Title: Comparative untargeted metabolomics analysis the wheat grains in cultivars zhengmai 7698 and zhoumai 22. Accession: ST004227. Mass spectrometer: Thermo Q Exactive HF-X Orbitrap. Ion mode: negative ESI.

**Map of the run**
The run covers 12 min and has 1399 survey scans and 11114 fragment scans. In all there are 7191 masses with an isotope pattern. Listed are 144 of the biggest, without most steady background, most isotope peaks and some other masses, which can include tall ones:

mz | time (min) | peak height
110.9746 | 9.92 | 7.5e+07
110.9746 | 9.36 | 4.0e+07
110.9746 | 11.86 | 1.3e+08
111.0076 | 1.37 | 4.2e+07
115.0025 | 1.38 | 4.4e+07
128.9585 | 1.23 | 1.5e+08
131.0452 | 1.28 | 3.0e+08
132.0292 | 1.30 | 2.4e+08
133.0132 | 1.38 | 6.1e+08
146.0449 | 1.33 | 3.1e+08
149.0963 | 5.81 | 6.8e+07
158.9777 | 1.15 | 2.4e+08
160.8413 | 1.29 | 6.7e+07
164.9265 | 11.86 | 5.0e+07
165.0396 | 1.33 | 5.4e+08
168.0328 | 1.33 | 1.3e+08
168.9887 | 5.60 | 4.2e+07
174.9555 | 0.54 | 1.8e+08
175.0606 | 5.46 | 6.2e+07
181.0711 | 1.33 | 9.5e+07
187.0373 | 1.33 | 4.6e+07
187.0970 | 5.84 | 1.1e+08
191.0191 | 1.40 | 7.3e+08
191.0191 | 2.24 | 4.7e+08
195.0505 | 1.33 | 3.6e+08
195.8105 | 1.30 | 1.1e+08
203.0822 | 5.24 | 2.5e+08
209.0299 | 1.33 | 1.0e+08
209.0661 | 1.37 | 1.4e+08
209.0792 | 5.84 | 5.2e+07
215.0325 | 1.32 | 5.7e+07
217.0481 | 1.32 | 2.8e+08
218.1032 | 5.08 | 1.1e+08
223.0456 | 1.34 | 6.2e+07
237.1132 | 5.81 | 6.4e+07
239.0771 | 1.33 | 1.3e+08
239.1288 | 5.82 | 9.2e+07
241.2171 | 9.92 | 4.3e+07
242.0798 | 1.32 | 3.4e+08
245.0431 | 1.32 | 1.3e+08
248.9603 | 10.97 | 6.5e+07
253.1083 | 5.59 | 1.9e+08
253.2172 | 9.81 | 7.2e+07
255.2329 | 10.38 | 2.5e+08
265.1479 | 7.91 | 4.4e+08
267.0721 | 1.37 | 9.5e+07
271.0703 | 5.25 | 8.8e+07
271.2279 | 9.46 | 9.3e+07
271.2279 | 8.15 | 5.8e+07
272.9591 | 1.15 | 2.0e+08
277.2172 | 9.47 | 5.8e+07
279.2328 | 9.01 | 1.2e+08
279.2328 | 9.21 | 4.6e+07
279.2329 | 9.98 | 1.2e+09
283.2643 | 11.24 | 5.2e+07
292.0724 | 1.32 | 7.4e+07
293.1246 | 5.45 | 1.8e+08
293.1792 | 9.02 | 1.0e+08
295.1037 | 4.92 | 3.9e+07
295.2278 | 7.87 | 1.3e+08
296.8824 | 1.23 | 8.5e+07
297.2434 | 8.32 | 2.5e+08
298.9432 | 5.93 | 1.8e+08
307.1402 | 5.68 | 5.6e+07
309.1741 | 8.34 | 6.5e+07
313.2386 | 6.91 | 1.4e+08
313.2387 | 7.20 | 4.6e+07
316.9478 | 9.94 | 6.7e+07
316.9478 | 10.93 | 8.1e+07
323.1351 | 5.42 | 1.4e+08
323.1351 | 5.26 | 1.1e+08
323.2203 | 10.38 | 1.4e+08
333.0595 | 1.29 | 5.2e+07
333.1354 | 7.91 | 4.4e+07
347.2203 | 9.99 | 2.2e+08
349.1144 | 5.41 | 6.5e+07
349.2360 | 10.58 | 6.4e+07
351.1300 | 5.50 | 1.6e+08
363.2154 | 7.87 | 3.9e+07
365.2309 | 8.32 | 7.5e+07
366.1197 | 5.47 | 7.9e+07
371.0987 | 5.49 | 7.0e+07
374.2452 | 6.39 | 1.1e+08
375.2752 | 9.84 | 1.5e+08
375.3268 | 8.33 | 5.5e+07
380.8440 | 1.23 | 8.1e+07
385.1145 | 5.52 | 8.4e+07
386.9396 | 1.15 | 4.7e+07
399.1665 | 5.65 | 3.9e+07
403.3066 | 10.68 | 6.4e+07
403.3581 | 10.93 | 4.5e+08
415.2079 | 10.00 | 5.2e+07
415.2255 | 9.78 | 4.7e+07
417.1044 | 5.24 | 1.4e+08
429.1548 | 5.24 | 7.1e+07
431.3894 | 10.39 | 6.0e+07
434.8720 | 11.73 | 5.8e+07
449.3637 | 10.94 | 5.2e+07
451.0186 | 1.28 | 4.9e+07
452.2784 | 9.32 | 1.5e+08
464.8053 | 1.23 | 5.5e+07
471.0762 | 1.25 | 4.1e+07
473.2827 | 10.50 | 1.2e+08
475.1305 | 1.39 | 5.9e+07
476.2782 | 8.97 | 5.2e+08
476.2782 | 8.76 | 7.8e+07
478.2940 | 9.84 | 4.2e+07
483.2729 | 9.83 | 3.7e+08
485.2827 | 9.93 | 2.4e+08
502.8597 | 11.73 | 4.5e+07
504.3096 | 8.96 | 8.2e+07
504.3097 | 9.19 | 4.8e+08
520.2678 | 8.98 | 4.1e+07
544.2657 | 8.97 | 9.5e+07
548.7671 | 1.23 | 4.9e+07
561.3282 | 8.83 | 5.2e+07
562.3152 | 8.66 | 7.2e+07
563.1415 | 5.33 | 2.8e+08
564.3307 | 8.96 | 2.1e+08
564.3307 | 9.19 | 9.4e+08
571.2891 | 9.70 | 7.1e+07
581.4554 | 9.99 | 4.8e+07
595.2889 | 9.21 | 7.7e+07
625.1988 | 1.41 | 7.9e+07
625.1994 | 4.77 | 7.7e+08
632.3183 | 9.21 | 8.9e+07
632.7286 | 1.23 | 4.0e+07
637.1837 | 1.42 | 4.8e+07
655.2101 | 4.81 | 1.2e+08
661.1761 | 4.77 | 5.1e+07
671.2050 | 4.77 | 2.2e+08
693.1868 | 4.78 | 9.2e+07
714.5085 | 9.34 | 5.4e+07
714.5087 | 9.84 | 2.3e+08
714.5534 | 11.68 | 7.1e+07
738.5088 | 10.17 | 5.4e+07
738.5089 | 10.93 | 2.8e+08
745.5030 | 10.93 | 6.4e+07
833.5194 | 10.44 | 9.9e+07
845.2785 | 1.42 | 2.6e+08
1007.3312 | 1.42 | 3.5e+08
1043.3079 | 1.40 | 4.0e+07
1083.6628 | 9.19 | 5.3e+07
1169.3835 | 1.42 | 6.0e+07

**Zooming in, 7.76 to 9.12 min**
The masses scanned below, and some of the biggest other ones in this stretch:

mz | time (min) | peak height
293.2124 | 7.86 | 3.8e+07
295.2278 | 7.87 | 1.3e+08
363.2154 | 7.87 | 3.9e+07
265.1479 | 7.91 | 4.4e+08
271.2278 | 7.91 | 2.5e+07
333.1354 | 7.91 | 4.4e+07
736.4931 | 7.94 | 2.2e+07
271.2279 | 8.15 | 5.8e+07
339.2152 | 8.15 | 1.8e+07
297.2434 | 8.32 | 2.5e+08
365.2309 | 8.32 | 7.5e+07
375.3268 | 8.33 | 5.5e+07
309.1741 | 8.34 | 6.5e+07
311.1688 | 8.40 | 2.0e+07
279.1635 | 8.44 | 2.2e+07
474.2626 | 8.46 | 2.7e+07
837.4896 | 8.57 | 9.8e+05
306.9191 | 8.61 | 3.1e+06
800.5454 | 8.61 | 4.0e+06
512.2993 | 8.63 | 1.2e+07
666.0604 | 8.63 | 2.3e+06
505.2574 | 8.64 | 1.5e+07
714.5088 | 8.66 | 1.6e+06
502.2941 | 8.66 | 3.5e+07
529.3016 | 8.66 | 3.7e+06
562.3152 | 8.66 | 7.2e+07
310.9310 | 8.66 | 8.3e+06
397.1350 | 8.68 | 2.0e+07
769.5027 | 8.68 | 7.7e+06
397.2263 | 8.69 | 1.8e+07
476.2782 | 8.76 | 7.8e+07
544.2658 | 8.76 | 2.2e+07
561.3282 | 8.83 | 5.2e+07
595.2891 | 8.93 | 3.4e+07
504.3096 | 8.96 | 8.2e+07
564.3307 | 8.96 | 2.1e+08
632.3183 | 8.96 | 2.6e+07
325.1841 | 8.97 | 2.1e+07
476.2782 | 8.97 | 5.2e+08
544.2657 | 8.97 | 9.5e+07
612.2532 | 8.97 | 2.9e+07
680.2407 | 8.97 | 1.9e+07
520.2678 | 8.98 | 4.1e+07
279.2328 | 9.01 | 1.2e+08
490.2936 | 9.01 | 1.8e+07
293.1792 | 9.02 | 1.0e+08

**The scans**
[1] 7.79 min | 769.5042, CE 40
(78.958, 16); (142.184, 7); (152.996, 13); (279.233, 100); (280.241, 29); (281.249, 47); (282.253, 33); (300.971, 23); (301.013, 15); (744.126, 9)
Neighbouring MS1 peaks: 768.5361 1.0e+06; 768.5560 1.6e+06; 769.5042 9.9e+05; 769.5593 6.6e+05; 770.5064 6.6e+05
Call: [M-H]- of PG 18:2_18:2, C42H75O10P (rule-based lipid annotation). Chain lengths come from the fragments; sn-positions and double-bond positions are open.
Peak assignments:
- 78.958 = O3P-

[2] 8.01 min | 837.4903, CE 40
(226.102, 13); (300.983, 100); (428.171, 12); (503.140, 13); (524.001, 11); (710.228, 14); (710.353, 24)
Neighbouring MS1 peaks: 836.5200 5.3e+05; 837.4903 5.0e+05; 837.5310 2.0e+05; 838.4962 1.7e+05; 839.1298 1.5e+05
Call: Best ion formula, uncertain: C43H75NaO12P-. Another ion of the same compound would help confirm this.

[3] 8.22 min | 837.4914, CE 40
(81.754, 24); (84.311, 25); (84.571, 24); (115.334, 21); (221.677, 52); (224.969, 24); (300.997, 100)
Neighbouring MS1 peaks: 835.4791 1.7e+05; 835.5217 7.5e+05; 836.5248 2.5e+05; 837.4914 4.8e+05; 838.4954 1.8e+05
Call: Best ion formula, uncertain: C43H75NaO12P-. Another ion of the same compound would help confirm this. Some main peaks are unassigned, so the spectrum may be mixed.

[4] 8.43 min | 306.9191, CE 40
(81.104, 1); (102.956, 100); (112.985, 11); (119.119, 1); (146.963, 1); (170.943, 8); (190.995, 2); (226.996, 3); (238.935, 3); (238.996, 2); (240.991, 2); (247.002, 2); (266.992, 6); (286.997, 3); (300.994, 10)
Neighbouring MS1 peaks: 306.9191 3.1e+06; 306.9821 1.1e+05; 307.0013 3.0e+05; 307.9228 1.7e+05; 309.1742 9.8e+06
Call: Reads as inorganic or metal-containing ion.

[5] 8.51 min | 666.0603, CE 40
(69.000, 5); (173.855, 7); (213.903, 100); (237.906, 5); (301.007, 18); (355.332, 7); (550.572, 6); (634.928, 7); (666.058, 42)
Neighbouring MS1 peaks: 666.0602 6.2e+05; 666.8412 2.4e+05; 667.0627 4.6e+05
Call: Reads as inorganic or metal-containing ion.

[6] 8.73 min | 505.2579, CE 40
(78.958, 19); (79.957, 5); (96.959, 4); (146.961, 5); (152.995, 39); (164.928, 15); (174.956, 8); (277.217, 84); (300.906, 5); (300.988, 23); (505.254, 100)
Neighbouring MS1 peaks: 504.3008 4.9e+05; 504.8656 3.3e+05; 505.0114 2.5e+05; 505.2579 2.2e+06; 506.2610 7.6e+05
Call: Ion formula C24H42O9P-; adduct and structure open.

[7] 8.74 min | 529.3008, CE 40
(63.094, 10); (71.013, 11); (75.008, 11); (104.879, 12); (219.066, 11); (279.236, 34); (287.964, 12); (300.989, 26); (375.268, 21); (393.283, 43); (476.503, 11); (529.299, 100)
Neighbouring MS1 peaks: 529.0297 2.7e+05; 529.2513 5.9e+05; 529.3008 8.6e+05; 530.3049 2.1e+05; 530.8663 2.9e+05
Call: Ion formula C27H45O10-; adduct and structure open. This scan alone may not settle the call.

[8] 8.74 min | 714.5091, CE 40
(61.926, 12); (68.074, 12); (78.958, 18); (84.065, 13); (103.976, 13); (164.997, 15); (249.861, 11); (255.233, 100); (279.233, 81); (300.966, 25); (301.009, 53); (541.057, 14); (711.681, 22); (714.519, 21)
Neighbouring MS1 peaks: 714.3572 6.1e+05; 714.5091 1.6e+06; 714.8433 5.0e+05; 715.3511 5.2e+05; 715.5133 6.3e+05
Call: Ion formula C39H73NO8P-; adduct and structure open.

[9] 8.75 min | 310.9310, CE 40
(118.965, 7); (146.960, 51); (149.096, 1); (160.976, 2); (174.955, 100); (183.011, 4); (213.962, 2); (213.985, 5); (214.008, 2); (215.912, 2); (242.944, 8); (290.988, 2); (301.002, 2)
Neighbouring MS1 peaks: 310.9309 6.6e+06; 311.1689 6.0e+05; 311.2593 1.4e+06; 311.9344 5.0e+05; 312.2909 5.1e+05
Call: Reads as inorganic or metal-containing ion.

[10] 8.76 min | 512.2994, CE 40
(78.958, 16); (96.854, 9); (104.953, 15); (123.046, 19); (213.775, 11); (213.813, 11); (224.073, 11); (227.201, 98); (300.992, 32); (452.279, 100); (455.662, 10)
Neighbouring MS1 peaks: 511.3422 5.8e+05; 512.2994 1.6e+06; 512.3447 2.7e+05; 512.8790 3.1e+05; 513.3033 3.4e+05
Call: Ion C23H47NO9P-, likely [M+HCOO]- of C22H46NO7P; structure open.

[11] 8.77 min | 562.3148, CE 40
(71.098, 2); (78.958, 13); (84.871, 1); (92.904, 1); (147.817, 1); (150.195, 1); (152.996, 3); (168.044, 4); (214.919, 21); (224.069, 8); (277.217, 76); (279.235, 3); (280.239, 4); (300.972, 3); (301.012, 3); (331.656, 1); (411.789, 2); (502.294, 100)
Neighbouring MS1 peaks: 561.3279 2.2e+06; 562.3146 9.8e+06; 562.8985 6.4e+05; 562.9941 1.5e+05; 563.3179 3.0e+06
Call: Fragments are those of a lysophosphatidylcholine. Mass fits LPC 18:3, C26H48NO7P, as [M+HCOO]-.
Peak assignments:
- 224.069 = C14H10NO2-
- 78.958 = O3P-

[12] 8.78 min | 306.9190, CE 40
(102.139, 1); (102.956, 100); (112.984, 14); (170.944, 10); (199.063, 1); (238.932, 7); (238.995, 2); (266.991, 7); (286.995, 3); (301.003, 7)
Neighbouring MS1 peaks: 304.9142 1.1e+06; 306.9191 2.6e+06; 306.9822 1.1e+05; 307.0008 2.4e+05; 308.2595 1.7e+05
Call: Reads as inorganic or metal-containing ion.

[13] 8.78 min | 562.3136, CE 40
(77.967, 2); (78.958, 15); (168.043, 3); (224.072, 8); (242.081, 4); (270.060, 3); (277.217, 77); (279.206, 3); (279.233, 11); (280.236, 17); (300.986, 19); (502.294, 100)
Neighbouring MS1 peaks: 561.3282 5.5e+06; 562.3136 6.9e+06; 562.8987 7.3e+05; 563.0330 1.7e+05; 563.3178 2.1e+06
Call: Best ion formula, uncertain: C27H49NO9P-. This scan alone may not settle the call.

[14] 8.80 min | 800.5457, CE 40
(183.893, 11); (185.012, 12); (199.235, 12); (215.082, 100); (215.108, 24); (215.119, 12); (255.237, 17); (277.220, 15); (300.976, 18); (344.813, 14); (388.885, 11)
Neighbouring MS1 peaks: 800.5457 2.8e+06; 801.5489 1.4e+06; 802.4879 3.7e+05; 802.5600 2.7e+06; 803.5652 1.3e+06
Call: Probably PC 34:3, C42H78NO8P, as [M+HCOO]-.

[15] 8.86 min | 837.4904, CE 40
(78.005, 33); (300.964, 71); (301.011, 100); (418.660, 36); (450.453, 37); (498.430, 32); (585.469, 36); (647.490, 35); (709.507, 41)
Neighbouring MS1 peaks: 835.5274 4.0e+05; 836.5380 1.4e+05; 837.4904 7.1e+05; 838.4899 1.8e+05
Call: Best ion formula, uncertain: C43H75NaO12P-. Another ion of the same compound would help confirm this.

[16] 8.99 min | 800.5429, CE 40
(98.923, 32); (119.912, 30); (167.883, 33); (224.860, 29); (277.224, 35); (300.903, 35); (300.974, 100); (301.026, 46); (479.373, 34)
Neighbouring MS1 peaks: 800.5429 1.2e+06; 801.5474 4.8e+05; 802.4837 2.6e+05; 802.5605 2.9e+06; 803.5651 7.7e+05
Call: Best ion formula, uncertain: C43H79NO10P-. This scan alone may not settle the call.

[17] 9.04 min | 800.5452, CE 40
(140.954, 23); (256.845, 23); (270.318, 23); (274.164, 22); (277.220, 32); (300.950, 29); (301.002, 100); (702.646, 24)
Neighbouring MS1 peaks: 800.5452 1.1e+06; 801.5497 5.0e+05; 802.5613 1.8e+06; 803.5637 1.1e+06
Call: Best ion formula, uncertain: C43H79NO10P-.

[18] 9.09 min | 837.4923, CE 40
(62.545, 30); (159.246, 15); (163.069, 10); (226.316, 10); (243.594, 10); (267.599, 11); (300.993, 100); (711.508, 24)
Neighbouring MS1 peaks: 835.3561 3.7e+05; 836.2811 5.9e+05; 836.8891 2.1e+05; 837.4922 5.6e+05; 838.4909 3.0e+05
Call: Best ion formula, uncertain: C45H74O12P-.
Peak assignments:
- 300.993 = C7H10O11P-

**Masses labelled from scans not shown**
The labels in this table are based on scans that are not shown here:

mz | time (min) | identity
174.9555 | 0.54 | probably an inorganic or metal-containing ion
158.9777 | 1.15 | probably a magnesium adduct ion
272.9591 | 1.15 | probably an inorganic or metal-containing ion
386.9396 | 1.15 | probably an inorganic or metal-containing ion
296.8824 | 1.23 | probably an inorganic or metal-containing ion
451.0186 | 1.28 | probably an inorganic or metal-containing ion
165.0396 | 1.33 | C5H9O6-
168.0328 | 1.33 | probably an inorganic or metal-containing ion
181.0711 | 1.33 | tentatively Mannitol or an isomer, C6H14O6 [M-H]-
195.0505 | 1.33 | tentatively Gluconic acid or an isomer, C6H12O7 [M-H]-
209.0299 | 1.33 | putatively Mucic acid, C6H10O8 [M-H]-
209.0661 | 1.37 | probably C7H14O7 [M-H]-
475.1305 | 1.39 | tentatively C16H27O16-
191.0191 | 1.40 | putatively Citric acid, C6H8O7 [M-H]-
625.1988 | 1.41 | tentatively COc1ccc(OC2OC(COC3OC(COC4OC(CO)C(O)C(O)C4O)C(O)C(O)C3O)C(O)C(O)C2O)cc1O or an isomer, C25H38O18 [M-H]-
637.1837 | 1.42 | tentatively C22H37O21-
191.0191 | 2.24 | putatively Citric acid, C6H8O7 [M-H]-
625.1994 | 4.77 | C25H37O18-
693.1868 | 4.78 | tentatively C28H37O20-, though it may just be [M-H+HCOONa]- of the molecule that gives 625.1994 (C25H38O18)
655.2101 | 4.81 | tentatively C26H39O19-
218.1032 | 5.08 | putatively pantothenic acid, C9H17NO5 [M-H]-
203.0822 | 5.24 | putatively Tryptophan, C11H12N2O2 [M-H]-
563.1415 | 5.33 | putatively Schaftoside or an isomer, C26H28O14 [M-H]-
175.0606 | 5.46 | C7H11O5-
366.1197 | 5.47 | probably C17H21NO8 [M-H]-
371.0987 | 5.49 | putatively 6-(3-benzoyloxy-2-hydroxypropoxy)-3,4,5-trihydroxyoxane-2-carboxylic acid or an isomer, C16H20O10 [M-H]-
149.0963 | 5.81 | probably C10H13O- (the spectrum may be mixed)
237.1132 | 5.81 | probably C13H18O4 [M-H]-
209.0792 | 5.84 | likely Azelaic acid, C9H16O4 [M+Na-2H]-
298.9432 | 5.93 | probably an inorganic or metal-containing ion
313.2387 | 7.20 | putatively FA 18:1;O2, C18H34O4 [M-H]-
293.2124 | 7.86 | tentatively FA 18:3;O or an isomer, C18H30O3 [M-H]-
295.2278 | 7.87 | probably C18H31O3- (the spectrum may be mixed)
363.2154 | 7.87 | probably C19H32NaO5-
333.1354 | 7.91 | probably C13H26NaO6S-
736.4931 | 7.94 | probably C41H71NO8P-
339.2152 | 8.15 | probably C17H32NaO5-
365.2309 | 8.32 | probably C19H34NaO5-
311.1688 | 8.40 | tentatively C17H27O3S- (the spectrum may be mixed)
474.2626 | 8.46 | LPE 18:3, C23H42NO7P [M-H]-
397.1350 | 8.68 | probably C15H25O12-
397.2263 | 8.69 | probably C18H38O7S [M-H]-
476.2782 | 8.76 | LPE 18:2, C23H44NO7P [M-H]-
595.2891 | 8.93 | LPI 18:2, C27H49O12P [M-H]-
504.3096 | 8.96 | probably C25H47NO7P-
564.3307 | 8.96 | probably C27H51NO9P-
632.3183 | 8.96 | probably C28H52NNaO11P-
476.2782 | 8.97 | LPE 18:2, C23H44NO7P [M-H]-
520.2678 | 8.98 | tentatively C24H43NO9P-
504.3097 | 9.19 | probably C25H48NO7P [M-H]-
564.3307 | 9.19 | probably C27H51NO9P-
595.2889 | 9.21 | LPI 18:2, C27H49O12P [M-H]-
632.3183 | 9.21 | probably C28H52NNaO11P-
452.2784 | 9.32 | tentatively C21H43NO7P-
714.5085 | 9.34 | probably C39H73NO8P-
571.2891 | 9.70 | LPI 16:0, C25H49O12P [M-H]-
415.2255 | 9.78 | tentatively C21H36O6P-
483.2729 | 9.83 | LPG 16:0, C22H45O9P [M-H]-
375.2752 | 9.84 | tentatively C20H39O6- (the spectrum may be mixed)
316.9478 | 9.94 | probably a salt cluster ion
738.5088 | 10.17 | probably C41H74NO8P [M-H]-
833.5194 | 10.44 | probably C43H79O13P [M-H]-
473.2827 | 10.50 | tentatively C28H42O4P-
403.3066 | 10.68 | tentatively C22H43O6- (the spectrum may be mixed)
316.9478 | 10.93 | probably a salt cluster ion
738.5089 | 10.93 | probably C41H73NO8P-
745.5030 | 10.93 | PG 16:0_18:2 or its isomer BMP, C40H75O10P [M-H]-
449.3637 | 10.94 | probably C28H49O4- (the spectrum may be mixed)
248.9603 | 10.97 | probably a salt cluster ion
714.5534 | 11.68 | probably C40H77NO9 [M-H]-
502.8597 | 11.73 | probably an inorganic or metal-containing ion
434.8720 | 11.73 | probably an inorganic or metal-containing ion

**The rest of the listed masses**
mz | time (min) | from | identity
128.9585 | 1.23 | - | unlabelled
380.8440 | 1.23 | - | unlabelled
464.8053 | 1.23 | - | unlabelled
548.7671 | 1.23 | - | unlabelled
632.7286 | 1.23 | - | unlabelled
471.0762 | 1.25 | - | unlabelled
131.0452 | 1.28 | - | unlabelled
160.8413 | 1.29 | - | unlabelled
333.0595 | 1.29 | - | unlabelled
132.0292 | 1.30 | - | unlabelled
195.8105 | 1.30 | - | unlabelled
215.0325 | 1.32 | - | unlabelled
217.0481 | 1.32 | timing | probably [M+Cl]- of the molecule that gives 181.0711 (tentatively Mannitol or an isomer)
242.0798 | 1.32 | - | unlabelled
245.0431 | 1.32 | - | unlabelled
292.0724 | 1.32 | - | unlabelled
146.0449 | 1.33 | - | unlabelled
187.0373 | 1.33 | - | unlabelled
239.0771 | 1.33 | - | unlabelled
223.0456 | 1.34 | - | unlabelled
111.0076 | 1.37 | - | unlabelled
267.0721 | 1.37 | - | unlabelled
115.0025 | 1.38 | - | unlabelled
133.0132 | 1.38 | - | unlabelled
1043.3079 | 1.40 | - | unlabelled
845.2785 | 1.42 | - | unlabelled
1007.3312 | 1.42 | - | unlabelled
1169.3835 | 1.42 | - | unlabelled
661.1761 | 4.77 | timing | probably [M+Cl]- of the molecule that gives 625.1994 (C25H38O18)
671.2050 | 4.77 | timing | probably [M+HCOO]- of the molecule that gives 625.1994 (C25H38O18)
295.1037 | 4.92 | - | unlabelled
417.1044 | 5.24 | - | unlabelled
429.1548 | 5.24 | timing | probably [2M+Na-2H]- of the molecule that gives 203.0822 (putatively Tryptophan)
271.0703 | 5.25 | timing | probably [M-H+HCOONa]- of the molecule that gives 203.0822 (putatively Tryptophan)
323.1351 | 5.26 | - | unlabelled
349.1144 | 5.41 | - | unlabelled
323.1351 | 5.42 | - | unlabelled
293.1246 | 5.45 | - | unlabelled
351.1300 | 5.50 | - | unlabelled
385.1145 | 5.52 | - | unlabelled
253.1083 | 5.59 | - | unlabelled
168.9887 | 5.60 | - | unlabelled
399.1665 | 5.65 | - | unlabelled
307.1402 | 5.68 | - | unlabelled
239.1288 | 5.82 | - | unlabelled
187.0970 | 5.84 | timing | probably [M-H]- of the molecule that gives 209.0792 (likely Azelaic acid)
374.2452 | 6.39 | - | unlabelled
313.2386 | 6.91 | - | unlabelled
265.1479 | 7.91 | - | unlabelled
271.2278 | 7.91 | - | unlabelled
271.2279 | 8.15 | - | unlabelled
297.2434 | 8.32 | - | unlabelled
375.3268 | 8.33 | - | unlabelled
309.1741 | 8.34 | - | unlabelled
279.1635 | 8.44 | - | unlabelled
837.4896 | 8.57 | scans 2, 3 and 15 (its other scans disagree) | tentatively C43H75NaO12P-
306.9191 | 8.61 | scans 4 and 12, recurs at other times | probably an inorganic or metal-containing ion (perhaps background, or a peak's tail)
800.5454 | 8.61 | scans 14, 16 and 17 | likely PC 34:3, C42H78NO8P [M+HCOO]-
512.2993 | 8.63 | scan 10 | probably C22H46NO7P [M+HCOO]-
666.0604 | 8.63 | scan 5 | probably an inorganic or metal-containing ion
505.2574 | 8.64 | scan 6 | probably C24H42O9P-
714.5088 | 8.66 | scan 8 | probably C39H73NO8P-
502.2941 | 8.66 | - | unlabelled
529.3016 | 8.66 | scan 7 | probably C27H45O10-
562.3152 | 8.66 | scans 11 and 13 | LPC 18:3, C26H48NO7P [M+HCOO]-
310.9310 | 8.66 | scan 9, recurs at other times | probably an inorganic or metal-containing ion (perhaps background, or a peak's tail)
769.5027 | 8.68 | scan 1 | PG 18:2_18:2 or its isomer BMP, C42H75O10P [M-H]-
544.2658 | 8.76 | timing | probably [M-H+HCOONa]- of the molecule that gives 476.2782 (LPE 18:2)
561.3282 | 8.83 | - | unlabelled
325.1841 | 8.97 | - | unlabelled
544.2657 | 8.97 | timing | probably [M-H+HCOONa]- of the molecule that gives 476.2782 (LPE 18:2)
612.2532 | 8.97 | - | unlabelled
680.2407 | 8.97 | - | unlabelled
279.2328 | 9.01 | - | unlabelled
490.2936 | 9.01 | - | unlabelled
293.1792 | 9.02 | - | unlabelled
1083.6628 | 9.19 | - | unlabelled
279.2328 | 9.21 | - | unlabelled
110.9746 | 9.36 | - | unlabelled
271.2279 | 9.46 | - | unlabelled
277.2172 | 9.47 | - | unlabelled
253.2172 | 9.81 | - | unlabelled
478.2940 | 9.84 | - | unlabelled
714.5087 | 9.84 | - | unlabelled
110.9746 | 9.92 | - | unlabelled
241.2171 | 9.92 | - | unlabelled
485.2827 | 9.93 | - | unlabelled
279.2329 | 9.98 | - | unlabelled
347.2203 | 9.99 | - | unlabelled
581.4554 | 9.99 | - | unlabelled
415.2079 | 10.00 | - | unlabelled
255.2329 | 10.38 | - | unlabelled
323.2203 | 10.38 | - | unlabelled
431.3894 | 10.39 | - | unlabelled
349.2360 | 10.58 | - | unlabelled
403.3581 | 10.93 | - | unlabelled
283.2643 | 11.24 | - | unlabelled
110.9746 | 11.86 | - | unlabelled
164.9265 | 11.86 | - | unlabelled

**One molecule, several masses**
- At 1.33 min, 2 masses probably come from one molecule, tentatively Mannitol or an isomer (C6H14O6): 181.0711 [M-H]- and 217.0481 [M+Cl]-.
- At 4.77 min, 3 masses probably come from one molecule, C25H38O18: 625.1994 [M-H]-, 671.2050 [M+HCOO]- and 661.1761 [M+Cl]-.
- At 5.24 min, 3 masses probably come from one molecule, putatively Tryptophan (C11H12N2O2): 203.0822 [M-H]-, 271.0703 [M-H+HCOONa]- and 429.1548 [2M+Na-2H]-.
- At 5.84 min, 2 masses probably come from one molecule, likely Azelaic acid (C9H16O4): 209.0792 [M+Na-2H]- and 187.0970 [M-H]-.
- At 8.76 min, 2 masses probably come from one molecule, LPE 18:2 (C23H44NO7P): 476.2782 [M-H]- and 544.2658 [M-H+HCOONa]-.
- At 8.97 min, 2 masses probably come from one molecule, LPE 18:2 (C23H44NO7P): 476.2782 [M-H]- and 544.2657 [M-H+HCOONa]-.